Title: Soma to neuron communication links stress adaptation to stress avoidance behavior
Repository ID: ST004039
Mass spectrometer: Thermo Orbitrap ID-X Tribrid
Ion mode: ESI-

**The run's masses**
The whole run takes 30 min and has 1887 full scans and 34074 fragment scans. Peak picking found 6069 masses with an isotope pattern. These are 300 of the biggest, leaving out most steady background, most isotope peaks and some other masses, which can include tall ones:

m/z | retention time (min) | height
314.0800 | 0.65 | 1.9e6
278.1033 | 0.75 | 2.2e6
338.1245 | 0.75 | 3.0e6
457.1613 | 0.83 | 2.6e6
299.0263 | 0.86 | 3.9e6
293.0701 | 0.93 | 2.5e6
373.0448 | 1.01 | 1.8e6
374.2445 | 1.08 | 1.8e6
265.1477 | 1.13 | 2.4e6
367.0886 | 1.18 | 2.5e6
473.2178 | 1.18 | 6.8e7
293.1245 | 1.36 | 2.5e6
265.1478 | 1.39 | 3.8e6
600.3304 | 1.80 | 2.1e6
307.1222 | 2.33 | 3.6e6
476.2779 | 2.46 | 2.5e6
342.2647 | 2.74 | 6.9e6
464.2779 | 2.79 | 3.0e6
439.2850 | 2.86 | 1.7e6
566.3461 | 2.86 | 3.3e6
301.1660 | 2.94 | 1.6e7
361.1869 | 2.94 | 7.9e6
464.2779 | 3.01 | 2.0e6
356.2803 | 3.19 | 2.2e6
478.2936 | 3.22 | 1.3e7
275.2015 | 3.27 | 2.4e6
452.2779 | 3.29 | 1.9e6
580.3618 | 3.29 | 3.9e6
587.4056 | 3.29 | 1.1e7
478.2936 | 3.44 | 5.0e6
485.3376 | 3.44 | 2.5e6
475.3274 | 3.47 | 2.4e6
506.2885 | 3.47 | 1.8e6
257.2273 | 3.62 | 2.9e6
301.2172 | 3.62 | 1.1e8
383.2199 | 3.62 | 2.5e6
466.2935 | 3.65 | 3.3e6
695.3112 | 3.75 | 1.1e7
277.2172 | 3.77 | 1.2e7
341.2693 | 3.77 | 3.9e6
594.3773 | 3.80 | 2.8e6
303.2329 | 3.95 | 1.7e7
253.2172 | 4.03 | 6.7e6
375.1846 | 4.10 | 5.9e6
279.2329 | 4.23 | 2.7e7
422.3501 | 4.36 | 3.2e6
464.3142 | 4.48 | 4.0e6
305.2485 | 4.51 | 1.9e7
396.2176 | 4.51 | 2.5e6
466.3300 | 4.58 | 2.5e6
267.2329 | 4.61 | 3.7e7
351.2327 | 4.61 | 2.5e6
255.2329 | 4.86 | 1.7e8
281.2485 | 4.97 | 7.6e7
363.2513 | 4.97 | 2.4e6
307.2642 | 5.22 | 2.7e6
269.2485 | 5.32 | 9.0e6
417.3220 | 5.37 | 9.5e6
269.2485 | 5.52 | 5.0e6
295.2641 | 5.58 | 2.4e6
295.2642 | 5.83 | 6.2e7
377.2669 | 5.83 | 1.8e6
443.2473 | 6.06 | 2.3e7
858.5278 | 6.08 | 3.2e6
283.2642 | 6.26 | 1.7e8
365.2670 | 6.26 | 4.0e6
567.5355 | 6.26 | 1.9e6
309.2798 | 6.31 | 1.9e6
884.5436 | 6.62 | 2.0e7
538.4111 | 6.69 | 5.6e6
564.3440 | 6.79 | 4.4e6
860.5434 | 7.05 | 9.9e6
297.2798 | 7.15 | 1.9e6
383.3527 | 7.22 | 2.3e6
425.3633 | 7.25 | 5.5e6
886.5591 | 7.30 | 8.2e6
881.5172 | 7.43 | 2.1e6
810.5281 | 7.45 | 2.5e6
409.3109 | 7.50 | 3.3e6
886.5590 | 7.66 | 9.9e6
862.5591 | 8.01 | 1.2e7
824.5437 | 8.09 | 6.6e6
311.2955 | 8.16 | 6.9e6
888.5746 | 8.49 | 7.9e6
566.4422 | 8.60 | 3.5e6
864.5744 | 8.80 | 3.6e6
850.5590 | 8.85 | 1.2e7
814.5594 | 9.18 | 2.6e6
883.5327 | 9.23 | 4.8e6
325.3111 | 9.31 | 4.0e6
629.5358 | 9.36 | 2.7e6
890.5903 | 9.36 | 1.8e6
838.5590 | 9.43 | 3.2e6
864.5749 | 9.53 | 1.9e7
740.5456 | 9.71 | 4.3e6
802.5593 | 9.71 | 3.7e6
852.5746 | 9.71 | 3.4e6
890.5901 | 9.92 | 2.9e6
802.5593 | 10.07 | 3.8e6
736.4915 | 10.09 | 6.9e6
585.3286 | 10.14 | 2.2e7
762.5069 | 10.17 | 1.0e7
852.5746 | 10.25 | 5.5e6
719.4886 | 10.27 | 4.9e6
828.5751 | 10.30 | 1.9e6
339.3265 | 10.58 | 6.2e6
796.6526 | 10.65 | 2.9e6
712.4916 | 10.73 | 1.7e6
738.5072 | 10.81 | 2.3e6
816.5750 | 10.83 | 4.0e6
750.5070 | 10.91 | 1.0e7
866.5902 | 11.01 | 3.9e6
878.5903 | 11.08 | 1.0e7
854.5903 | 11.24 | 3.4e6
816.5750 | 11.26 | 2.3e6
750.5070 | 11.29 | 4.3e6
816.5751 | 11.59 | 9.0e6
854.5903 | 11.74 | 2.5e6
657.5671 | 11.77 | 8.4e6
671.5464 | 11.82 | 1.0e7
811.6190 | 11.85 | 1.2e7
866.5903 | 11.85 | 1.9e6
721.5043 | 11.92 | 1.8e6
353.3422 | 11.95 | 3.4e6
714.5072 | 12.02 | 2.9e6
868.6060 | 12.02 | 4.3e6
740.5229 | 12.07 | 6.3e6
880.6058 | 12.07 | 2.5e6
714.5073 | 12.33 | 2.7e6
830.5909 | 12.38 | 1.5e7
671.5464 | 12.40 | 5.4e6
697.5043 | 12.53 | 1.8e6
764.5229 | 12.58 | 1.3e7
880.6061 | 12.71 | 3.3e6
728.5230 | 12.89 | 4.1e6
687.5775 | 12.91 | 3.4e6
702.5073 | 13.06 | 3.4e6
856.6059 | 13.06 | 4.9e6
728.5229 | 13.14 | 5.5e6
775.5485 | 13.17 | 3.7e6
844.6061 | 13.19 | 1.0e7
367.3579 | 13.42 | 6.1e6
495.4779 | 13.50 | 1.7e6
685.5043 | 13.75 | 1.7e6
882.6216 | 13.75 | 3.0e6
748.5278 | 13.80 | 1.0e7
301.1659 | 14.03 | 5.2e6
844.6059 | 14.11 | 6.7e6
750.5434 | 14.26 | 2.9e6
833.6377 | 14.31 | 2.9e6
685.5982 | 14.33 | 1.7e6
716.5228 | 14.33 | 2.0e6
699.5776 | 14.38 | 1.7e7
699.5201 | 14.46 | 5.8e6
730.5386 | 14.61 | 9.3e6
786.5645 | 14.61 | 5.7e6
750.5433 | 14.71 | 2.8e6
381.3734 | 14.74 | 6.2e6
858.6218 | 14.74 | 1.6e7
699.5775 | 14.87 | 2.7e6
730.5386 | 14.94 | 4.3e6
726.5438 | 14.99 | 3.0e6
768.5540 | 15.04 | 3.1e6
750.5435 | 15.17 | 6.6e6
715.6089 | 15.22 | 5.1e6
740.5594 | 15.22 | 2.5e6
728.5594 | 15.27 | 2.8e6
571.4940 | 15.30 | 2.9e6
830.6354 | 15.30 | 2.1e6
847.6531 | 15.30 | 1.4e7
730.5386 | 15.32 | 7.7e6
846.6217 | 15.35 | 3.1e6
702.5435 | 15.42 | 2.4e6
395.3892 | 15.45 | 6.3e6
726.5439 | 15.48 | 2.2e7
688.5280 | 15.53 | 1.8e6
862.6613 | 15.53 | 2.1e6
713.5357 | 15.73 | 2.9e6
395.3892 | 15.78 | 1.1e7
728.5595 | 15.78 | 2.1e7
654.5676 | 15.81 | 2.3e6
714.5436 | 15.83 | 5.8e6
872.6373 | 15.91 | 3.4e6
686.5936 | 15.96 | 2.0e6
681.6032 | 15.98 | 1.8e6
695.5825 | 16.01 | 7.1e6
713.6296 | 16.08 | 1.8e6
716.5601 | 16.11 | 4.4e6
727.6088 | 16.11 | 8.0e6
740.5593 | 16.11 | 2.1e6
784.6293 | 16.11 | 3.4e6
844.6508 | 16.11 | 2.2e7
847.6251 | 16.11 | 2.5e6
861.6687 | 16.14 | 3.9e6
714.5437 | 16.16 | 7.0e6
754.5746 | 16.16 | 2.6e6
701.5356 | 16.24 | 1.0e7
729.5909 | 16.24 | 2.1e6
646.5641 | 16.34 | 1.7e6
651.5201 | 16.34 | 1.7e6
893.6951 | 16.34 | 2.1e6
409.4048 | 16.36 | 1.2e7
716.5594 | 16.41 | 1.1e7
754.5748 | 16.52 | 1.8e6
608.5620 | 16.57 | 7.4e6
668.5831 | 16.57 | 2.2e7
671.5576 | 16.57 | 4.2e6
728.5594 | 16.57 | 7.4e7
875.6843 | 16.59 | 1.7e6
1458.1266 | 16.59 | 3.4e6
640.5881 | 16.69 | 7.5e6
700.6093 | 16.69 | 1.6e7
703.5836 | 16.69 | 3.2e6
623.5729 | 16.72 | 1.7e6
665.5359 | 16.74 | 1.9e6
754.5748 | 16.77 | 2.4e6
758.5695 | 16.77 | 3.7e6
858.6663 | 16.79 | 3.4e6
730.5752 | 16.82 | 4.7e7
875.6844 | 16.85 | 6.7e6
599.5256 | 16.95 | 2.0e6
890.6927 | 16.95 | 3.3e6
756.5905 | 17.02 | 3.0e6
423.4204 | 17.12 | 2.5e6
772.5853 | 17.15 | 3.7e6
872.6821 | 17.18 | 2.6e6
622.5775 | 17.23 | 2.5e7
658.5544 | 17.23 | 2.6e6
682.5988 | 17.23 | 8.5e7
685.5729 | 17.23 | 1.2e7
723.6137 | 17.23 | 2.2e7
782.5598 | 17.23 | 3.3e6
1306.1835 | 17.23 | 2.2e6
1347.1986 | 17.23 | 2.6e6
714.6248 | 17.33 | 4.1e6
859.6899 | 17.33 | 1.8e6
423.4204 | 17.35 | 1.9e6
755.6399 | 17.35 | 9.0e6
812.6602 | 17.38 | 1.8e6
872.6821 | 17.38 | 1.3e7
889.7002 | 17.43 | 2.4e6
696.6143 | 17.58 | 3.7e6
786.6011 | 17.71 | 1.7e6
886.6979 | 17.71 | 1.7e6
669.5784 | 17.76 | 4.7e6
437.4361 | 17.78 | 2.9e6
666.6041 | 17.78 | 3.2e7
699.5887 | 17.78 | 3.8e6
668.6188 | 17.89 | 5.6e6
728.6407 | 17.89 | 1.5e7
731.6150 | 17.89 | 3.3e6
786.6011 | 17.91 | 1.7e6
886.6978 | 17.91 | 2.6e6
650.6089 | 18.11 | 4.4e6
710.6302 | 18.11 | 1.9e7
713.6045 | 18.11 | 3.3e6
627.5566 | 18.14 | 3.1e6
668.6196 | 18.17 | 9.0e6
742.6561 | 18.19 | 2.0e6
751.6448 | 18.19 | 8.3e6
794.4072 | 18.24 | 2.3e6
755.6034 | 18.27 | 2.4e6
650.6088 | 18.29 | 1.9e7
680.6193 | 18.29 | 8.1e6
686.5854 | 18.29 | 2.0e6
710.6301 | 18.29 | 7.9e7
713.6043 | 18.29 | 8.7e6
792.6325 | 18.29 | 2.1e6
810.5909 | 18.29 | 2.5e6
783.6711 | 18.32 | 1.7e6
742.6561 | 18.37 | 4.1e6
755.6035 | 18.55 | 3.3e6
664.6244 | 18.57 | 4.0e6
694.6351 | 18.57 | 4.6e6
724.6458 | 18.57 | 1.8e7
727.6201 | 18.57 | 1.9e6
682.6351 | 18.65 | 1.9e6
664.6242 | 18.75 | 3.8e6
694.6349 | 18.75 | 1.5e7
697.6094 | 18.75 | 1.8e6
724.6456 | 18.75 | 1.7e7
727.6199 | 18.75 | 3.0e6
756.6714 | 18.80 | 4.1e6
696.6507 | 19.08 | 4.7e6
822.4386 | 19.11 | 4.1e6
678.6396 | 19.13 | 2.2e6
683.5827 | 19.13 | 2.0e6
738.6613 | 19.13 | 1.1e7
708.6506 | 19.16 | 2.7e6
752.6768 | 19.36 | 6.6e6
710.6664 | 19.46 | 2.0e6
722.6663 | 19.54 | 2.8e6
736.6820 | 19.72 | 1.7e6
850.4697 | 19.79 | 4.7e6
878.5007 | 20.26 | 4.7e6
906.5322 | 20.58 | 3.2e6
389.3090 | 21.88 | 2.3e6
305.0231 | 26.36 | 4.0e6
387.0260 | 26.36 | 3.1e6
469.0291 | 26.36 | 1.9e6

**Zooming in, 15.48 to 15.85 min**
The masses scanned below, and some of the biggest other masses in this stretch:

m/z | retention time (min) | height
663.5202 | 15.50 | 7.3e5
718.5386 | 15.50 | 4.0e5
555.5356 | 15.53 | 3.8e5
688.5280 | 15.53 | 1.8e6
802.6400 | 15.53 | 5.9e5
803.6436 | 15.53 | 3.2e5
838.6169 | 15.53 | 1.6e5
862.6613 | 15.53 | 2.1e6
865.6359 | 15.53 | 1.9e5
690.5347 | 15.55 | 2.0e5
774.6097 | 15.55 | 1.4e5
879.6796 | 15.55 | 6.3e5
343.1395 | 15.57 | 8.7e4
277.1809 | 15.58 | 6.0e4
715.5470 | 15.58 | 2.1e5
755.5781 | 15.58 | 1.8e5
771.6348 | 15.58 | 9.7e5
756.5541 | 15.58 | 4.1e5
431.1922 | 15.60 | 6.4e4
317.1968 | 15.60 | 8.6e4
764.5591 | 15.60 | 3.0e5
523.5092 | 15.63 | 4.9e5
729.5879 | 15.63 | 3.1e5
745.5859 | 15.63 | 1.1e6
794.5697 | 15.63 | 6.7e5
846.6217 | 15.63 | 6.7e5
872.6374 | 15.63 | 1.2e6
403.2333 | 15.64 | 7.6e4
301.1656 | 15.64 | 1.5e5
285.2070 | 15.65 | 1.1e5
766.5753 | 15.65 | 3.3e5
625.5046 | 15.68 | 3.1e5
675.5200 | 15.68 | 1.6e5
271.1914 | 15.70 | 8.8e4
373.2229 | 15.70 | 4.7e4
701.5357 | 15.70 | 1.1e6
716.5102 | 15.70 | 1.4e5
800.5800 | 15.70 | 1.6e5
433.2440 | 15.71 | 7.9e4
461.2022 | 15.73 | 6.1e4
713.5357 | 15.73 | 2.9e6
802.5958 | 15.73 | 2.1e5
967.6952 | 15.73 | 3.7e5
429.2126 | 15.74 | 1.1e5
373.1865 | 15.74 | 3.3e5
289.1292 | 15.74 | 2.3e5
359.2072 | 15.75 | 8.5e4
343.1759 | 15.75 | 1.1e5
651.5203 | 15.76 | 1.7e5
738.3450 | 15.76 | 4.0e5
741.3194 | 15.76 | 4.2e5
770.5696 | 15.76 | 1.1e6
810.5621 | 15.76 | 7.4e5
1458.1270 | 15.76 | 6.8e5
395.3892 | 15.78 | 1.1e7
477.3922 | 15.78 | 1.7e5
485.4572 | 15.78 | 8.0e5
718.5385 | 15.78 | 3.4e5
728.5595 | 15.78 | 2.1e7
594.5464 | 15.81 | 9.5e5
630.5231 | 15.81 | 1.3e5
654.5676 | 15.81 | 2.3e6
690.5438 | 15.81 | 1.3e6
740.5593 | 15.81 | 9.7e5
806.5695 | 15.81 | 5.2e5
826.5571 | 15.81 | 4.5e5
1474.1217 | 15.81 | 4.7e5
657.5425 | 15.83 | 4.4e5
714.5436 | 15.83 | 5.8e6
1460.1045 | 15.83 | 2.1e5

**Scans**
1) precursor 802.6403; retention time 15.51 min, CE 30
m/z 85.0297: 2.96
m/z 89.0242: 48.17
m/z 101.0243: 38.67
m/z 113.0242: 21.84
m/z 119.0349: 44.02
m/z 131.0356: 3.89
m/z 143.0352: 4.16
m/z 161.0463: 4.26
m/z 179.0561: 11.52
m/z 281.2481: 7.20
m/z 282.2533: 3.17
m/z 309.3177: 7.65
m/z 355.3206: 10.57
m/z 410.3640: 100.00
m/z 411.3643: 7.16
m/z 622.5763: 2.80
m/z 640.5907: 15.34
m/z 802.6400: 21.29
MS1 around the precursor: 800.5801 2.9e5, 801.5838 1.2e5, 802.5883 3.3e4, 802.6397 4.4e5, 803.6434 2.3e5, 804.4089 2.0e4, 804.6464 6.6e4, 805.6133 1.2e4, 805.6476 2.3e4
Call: Lipid HexCer 39:0;O4 (C45H89NO10, [M-H]-); chains and positions are not fixed.
Peak formulas, by exact mass: m/z 802.6400 C45H88NO10- precursor; m/z 410.3640 C25H48NO3-; m/z 281.2481 C18H33O2-; m/z 179.0561 C6H11O6-; m/z 161.0463 C6H9O5-; m/z 143.0352 C6H7O4-; m/z 119.0349 C4H7O4-; m/z 113.0242 C5H5O3-; m/z 101.0243 C4H5O3-; m/z 89.0242 C3H5O3-

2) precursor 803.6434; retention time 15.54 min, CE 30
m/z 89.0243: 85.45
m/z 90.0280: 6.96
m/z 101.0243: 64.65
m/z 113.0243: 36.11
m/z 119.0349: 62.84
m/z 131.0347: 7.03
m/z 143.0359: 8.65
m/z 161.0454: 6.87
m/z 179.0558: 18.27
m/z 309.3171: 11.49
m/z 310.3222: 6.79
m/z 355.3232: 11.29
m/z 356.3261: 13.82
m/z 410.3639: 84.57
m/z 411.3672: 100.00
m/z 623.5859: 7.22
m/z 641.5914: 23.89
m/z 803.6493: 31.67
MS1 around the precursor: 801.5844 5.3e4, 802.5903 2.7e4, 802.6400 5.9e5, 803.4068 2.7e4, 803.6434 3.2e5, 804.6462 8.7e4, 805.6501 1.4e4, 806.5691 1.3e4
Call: The ion is C45H88NO10-. Likely class: Fatty Acyls. What was isolated is the M+1 isotope of that ion.

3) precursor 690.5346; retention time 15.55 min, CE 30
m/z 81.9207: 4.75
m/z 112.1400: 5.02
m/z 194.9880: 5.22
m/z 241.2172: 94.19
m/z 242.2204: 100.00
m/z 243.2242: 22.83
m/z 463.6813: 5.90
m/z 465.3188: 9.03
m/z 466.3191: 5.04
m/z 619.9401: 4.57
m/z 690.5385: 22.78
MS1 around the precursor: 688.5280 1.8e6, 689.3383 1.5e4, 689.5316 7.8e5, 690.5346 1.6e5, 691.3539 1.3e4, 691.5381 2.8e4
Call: Tentative composition C38H75NO7P-. What was isolated is the M+2 isotope of that ion.

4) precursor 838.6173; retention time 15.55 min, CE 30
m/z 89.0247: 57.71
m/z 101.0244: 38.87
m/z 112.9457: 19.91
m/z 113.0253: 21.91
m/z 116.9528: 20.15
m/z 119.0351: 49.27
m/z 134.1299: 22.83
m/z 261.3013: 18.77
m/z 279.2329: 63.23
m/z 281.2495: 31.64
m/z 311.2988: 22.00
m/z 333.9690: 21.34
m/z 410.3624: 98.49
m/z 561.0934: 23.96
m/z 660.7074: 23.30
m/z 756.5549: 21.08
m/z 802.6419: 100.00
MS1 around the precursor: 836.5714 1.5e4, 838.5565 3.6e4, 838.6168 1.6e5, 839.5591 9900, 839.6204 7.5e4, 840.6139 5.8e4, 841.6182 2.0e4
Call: Appears at about the same time as scan 1, and the two masses fit one molecule, C45H89NO10, as [M-H]- there and [M+Cl]- here. Probably HexCer 39:0;O4, C45H89NO10, as [M+Cl]-.
Peak formulas, by exact mass: m/z 802.6419 C45H88NO10- (loss of HCl); m/z 756.5549 C43H79ClNO7-; m/z 281.2495 C18H33O2-; m/z 279.2329 C18H31O2-; m/z 119.0351 C4H7O4-; m/z 113.0253 C5H5O3-; m/z 101.0244 C4H5O3-; m/z 89.0247 C3H5O3-

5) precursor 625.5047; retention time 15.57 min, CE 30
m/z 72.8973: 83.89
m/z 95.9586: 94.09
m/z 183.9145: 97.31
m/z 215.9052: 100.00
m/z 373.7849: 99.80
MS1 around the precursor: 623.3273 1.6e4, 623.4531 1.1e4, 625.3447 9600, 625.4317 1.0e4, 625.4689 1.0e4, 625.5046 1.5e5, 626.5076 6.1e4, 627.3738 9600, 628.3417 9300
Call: Likely inorganic or metal-containing ion.

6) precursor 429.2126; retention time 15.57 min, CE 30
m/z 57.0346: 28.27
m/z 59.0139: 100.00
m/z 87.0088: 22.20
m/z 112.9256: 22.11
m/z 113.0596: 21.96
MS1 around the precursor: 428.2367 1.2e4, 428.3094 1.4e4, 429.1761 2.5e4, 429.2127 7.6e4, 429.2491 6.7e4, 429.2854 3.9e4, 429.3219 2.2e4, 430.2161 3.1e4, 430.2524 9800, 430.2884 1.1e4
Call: Tentative composition C21H33O9-. The spectrum may be mixed.
Peak formulas, by exact mass: m/z 87.0088 C3H3O3-; m/z 59.0139 C2H3O2-; m/z 57.0346 C3H5O-

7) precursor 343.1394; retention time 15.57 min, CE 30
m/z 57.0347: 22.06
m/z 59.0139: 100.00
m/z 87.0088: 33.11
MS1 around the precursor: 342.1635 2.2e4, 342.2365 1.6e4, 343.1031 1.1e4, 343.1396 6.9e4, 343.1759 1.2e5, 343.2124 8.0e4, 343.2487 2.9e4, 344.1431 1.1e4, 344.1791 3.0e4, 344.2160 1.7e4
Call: The ion is C16H23O8-.
Peak formulas, by exact mass: m/z 87.0088 C3H3O3-; m/z 59.0139 C2H3O2-; m/z 57.0347 C3H5O-

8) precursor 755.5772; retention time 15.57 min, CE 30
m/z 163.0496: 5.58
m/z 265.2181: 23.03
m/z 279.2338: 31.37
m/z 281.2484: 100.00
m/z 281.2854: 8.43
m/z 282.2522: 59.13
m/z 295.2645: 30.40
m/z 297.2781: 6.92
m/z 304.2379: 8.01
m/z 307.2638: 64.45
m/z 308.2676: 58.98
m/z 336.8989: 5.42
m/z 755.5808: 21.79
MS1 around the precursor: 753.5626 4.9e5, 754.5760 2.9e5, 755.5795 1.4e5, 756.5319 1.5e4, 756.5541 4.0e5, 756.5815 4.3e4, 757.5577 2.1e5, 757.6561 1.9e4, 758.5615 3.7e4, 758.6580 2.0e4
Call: Probably PE O-38:3, C43H82NO7P, as [M-H]-. What was isolated is the M+1 isotope of that ion.

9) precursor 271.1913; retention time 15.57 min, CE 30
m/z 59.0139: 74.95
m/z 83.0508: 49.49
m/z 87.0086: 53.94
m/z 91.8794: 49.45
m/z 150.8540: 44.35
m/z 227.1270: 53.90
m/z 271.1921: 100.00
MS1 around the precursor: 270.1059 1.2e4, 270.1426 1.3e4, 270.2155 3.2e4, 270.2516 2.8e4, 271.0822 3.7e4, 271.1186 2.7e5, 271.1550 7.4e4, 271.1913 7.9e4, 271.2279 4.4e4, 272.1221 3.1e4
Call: The ion is C15H27O4-.
Peak formulas, by exact mass: m/z 271.1921 C15H27O4- precursor; m/z 87.0086 C3H3O3-; m/z 83.0508 C5H7O-; m/z 59.0139 C2H3O2-

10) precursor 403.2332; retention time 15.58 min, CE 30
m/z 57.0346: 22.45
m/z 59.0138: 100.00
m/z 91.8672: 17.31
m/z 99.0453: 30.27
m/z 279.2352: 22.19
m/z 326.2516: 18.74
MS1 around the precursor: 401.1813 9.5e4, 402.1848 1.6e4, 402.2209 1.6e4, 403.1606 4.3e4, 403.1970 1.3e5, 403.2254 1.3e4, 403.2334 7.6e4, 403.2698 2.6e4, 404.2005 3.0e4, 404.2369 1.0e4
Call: The ion is C20H35O8-.
Peak formulas, by exact mass: m/z 99.0453 C5H7O2-; m/z 59.0138 C2H3O2-; m/z 57.0346 C3H5O-

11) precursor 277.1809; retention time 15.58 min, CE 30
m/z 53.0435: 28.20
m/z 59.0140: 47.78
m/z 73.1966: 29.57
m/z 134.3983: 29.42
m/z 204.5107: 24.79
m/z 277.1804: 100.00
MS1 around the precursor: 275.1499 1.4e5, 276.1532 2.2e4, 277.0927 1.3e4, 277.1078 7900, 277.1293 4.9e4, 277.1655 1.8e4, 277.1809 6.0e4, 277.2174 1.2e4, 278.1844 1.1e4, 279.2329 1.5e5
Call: Tentative composition C17H25O3-. This scan alone may not settle the call. The spectrum may be mixed.

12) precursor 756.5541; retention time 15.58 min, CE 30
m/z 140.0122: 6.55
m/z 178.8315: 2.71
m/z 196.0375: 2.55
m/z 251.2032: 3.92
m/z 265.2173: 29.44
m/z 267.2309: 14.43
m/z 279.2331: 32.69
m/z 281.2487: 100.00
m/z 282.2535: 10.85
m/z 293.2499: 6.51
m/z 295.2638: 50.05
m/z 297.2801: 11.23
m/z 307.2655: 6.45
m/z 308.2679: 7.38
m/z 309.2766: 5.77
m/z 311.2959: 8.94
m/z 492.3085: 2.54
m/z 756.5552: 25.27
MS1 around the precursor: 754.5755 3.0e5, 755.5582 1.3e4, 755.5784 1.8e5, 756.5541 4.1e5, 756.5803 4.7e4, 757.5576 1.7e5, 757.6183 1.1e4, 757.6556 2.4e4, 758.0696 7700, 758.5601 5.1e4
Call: Level 3: PE 18:1_19:1 | C42H80NO8P | [M-H]-.
Peak formulas, by exact mass: m/z 756.5552 C42H79NO8P- precursor; m/z 311.2959 C20H39O2-; m/z 297.2801 C19H37O2-; m/z 295.2638 C19H35O2-; m/z 281.2487 C18H33O2-; m/z 279.2331 C18H31O2-; m/z 265.2173 C17H29O2-; m/z 140.0122 C2H7NO4P-

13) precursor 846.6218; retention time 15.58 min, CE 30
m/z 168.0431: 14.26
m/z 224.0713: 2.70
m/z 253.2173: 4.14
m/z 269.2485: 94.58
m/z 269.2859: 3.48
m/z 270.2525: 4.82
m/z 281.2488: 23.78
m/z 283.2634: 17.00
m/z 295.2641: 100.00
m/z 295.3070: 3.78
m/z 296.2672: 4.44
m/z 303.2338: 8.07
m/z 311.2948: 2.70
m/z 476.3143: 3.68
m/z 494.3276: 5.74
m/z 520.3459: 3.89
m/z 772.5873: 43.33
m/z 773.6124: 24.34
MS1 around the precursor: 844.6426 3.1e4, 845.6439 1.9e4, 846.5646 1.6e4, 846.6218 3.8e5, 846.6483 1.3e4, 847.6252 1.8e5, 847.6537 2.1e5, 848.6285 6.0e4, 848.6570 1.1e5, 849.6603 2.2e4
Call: Level 3: PC 17:0_19:1 | C44H86NO8P | [M+CH3COO]-.
Peak formulas, by exact mass: m/z 772.5873 C43H83NO8P- (loss of C3H6O2); m/z 303.2338 C20H31O2-; m/z 295.2641 C19H35O2-; m/z 283.2634 C18H35O2-; m/z 281.2488 C18H33O2-; m/z 269.2485 C17H33O2-; m/z 253.2173 C16H29O2-; m/z 168.0431 C4H11NO4P-

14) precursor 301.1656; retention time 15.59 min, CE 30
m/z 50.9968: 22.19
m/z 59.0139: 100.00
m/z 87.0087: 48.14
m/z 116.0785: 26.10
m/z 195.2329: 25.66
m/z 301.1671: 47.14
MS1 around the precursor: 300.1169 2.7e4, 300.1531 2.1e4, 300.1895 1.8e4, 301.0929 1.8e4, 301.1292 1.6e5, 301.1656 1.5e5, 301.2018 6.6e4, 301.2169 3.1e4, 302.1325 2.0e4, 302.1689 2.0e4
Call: The ion is C15H25O6-.
Peak formulas, by exact mass: m/z 301.1671 C15H25O6- precursor; m/z 87.0087 C3H3O3-; m/z 59.0139 C2H3O2-

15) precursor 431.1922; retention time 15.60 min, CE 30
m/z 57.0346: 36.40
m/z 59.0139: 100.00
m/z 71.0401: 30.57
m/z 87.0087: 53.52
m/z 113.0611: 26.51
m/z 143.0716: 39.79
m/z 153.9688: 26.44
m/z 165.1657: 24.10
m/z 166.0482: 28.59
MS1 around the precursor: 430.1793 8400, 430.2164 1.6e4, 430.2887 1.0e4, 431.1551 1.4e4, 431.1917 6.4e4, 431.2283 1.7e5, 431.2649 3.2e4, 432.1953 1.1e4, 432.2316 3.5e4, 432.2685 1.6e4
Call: The ion is C20H31O10-.
Peak formulas, by exact mass: m/z 165.1657 C12H21-; m/z 143.0716 C7H11O3-; m/z 113.0611 C6H9O2-; m/z 87.0087 C3H3O3-; m/z 59.0139 C2H3O2-; m/z 57.0346 C3H5O-

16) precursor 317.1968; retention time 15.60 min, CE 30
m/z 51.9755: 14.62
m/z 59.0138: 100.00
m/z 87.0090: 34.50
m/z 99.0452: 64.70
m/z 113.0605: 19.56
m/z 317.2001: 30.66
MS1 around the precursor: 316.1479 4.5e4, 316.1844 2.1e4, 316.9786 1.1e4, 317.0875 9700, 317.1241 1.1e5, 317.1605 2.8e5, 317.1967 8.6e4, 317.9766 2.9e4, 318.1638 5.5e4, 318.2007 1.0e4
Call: The ion is C16H29O6-.
Peak formulas, by exact mass: m/z 317.2001 C16H29O6- precursor; m/z 113.0605 C6H9O2-; m/z 99.0452 C5H7O2-; m/z 87.0090 C3H3O3-; m/z 59.0138 C2H3O2-

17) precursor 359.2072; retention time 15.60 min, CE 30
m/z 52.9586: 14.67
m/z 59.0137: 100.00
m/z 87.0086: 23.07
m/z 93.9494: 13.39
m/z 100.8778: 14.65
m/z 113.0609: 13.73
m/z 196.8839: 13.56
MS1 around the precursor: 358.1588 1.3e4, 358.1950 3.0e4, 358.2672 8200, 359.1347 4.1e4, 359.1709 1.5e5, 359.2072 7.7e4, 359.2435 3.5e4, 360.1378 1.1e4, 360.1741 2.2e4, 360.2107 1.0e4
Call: The ion is C18H31O7-.
Peak formulas, by exact mass: m/z 113.0609 C6H9O2-; m/z 87.0086 C3H3O3-; m/z 59.0137 C2H3O2-

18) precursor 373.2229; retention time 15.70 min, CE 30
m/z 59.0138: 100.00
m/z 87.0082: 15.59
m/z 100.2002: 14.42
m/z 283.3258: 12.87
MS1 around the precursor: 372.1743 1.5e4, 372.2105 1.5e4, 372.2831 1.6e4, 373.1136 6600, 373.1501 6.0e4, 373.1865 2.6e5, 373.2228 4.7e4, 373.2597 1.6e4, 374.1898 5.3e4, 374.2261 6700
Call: Tentative composition C19H33O7-. The spectrum may be mixed.
Peak formulas, by exact mass: m/z 87.0082 C3H3O3-; m/z 59.0138 C2H3O2-

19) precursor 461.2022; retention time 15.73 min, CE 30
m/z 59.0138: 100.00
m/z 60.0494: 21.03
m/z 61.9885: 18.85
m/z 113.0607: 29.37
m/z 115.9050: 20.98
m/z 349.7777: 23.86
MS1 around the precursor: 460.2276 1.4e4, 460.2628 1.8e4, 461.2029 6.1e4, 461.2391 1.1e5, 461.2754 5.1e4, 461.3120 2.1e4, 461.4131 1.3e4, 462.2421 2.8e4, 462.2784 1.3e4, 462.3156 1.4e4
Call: The ion is C21H33O11-. This scan alone may not settle the call. The spectrum may be mixed.
Peak formulas, by exact mass: m/z 113.0607 C6H9O2-; m/z 59.0138 C2H3O2-

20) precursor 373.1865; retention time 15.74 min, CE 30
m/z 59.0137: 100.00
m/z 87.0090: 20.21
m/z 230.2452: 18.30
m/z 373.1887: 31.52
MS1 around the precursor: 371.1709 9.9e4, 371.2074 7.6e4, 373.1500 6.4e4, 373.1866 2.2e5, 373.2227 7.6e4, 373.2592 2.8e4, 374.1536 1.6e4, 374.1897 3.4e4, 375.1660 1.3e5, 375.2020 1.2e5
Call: The ion is C18H29O8-.
Peak formulas, by exact mass: m/z 373.1887 C18H29O8- precursor; m/z 87.0090 C3H3O3-; m/z 59.0137 C2H3O2-

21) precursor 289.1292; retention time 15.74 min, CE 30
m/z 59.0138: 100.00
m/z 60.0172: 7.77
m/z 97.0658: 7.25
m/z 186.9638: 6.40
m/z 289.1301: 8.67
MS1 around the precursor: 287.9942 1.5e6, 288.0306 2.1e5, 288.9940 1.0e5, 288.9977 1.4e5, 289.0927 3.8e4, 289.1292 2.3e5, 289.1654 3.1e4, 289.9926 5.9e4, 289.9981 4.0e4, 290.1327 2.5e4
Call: The ion is C13H21O7-.
Peak formulas, by exact mass: m/z 289.1301 C13H21O7- precursor; m/z 97.0658 C6H9O-; m/z 59.0138 C2H3O2-

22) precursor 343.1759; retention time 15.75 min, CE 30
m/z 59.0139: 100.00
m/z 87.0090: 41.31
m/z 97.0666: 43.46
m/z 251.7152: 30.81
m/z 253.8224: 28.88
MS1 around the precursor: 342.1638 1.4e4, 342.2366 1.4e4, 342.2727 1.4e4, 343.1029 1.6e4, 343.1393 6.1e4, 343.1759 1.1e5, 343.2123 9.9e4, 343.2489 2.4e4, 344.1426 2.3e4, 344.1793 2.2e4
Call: The ion is C17H27O7-.
Peak formulas, by exact mass: m/z 97.0666 C6H9O-; m/z 87.0090 C3H3O3-; m/z 59.0139 C2H3O2-

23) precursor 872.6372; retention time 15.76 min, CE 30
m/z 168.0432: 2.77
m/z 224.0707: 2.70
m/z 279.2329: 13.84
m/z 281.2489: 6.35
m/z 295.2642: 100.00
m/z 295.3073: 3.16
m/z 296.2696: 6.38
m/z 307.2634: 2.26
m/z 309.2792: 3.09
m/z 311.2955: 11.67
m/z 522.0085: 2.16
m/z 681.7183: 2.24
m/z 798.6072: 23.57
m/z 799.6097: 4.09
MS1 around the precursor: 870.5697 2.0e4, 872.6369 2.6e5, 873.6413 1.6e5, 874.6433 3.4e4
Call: C48H91NO10P-; most likely C46H88NO8P as [M+CH3COO]-. No structure assigned. Likely class: Glycerophospholipids.
Peak formulas, by exact mass: m/z 311.2955 C20H39O2-; m/z 295.2642 C19H35O2-; m/z 281.2489 C18H33O2-; m/z 279.2329 C18H31O2-

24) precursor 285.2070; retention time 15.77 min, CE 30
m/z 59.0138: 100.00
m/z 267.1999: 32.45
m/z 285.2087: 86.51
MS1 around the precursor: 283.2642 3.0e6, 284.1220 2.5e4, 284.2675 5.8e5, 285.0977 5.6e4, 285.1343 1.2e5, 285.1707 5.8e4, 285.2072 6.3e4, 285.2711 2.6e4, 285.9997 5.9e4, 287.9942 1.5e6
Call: The ion is C16H29O4-.
Peak formulas, by exact mass: m/z 285.2087 C16H29O4- precursor; m/z 59.0138 C2H3O2-

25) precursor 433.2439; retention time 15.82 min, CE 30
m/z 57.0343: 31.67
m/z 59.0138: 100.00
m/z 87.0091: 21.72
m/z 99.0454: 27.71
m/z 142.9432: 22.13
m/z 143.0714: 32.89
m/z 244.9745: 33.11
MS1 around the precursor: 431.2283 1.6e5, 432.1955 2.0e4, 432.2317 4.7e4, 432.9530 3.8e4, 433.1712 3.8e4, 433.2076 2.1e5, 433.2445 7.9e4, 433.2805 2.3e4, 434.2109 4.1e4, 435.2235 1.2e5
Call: Tentative composition C21H37O9-. The spectrum may be mixed.
Peak formulas, by exact mass: m/z 143.0714 C7H11O3-; m/z 99.0454 C5H7O2-; m/z 87.0091 C3H3O3-; m/z 59.0138 C2H3O2-; m/z 57.0343 C3H5O-

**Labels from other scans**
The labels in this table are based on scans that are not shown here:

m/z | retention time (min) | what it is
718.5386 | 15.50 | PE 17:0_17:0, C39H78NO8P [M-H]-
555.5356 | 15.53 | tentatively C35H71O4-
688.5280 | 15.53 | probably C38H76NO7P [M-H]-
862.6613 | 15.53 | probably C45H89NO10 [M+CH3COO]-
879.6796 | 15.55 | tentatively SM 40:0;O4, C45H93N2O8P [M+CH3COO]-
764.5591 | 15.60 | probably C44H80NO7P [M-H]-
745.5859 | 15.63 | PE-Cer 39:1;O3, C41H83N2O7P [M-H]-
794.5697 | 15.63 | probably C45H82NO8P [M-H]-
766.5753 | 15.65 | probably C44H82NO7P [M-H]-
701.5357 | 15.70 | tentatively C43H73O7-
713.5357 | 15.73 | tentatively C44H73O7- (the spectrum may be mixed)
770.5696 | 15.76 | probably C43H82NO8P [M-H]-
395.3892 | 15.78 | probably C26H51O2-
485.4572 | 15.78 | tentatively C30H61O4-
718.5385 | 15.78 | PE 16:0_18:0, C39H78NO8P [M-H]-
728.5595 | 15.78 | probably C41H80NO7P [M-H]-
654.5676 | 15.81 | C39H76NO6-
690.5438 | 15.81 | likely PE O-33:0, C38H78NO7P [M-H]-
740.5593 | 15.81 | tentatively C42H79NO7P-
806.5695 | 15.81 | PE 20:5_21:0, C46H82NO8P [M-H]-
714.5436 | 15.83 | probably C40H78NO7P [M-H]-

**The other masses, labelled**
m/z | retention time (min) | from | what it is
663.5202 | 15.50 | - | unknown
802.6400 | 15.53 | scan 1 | HexCer 39:0;O4, C45H89NO10 [M-H]-
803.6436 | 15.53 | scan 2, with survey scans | probably an isotope peak of 802.6400
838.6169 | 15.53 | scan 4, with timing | probably [M+Cl]- of the molecule that gives 802.6400 (HexCer 39:0;O4)
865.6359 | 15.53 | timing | probably [M+NO3]- of the molecule that gives 802.6400 (HexCer 39:0;O4)
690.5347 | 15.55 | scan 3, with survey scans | probably an isotope peak of 688.5280
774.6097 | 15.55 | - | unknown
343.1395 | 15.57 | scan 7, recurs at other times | C16H23O8- (perhaps background, or a peak's tail)
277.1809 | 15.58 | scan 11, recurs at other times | tentatively C17H25O3- (the spectrum may be mixed) (perhaps background, or a peak's tail)
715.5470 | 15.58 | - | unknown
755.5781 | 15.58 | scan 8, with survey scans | probably an isotope peak of 754.5740
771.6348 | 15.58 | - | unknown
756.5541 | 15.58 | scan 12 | PE 18:1_19:1, C42H80NO8P [M-H]-
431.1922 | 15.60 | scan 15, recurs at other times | C20H31O10- (perhaps background, or a peak's tail)
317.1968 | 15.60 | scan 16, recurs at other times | C16H29O6- (perhaps background, or a peak's tail)
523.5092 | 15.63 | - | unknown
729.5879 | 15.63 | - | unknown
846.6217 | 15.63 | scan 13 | PC 17:0_19:1, C44H86NO8P [M+CH3COO]-
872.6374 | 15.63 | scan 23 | probably C46H88NO8P [M+CH3COO]-
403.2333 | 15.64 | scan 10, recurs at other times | C20H35O8- (perhaps background, or a peak's tail)
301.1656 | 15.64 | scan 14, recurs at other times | C15H25O6- (perhaps background, or a peak's tail)
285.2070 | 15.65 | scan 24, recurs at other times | C16H29O4- (perhaps background, or a peak's tail)
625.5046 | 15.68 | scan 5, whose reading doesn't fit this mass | unknown
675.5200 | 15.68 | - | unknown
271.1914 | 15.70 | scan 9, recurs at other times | C15H27O4- (perhaps background, or a peak's tail)
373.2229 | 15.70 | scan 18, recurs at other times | tentatively C19H33O7- (the spectrum may be mixed) (perhaps background, or a peak's tail)
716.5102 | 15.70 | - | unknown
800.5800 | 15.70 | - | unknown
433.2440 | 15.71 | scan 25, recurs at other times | tentatively C21H37O9- (the spectrum may be mixed) (perhaps background, or a peak's tail)
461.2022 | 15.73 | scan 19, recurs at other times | probably C21H33O11- (the spectrum may be mixed) (perhaps background, or a peak's tail)
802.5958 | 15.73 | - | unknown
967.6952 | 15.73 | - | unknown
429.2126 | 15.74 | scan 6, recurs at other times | tentatively C21H33O9- (the spectrum may be mixed) (perhaps background, or a peak's tail)
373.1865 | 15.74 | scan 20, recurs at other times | C18H29O8- (perhaps background, or a peak's tail)
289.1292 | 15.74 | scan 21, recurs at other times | C13H21O7- (perhaps background, or a peak's tail)
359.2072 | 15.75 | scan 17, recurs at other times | C18H31O7- (perhaps background, or a peak's tail)
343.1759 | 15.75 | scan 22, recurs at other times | C17H27O7- (perhaps background, or a peak's tail)
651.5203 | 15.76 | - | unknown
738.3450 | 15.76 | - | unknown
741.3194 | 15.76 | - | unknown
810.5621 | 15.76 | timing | probably [M-H+CH3COONa]- of the molecule that gives 728.5595 (C41H80NO7P)
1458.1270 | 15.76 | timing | probably [2M-H]- of the molecule that gives 728.5595 (C41H80NO7P)
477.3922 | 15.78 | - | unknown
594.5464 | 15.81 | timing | probably [M-H]- of the molecule that gives 654.5676 (C37H73NO4)
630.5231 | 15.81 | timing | probably [M+Cl]- of the molecule that gives 654.5676 (C37H73NO4)
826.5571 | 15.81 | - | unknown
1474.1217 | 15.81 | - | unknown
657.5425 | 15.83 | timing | probably [M+NO3]- of the molecule that gives 654.5676 (C37H73NO4)
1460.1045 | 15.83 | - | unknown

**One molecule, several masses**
- At 15.53 min, 3 masses probably come from one molecule, HexCer 39:0;O4 (C45H89NO10): 802.6400 [M-H]-, 838.6169 [M+Cl]- and 865.6359 [M+NO3]-.
- At 15.78 min, 3 masses probably come from one molecule, C41H80NO7P: 728.5595 [M-H]-, 810.5621 [M-H+CH3COONa]- and 1458.1270 [2M-H]-.
- At 15.81 min, 4 masses probably come from one molecule, C37H73NO4: 654.5676 [M+CH3COO]-, 594.5464 [M-H]-, 630.5231 [M+Cl]- and 657.5425 [M+NO3]-.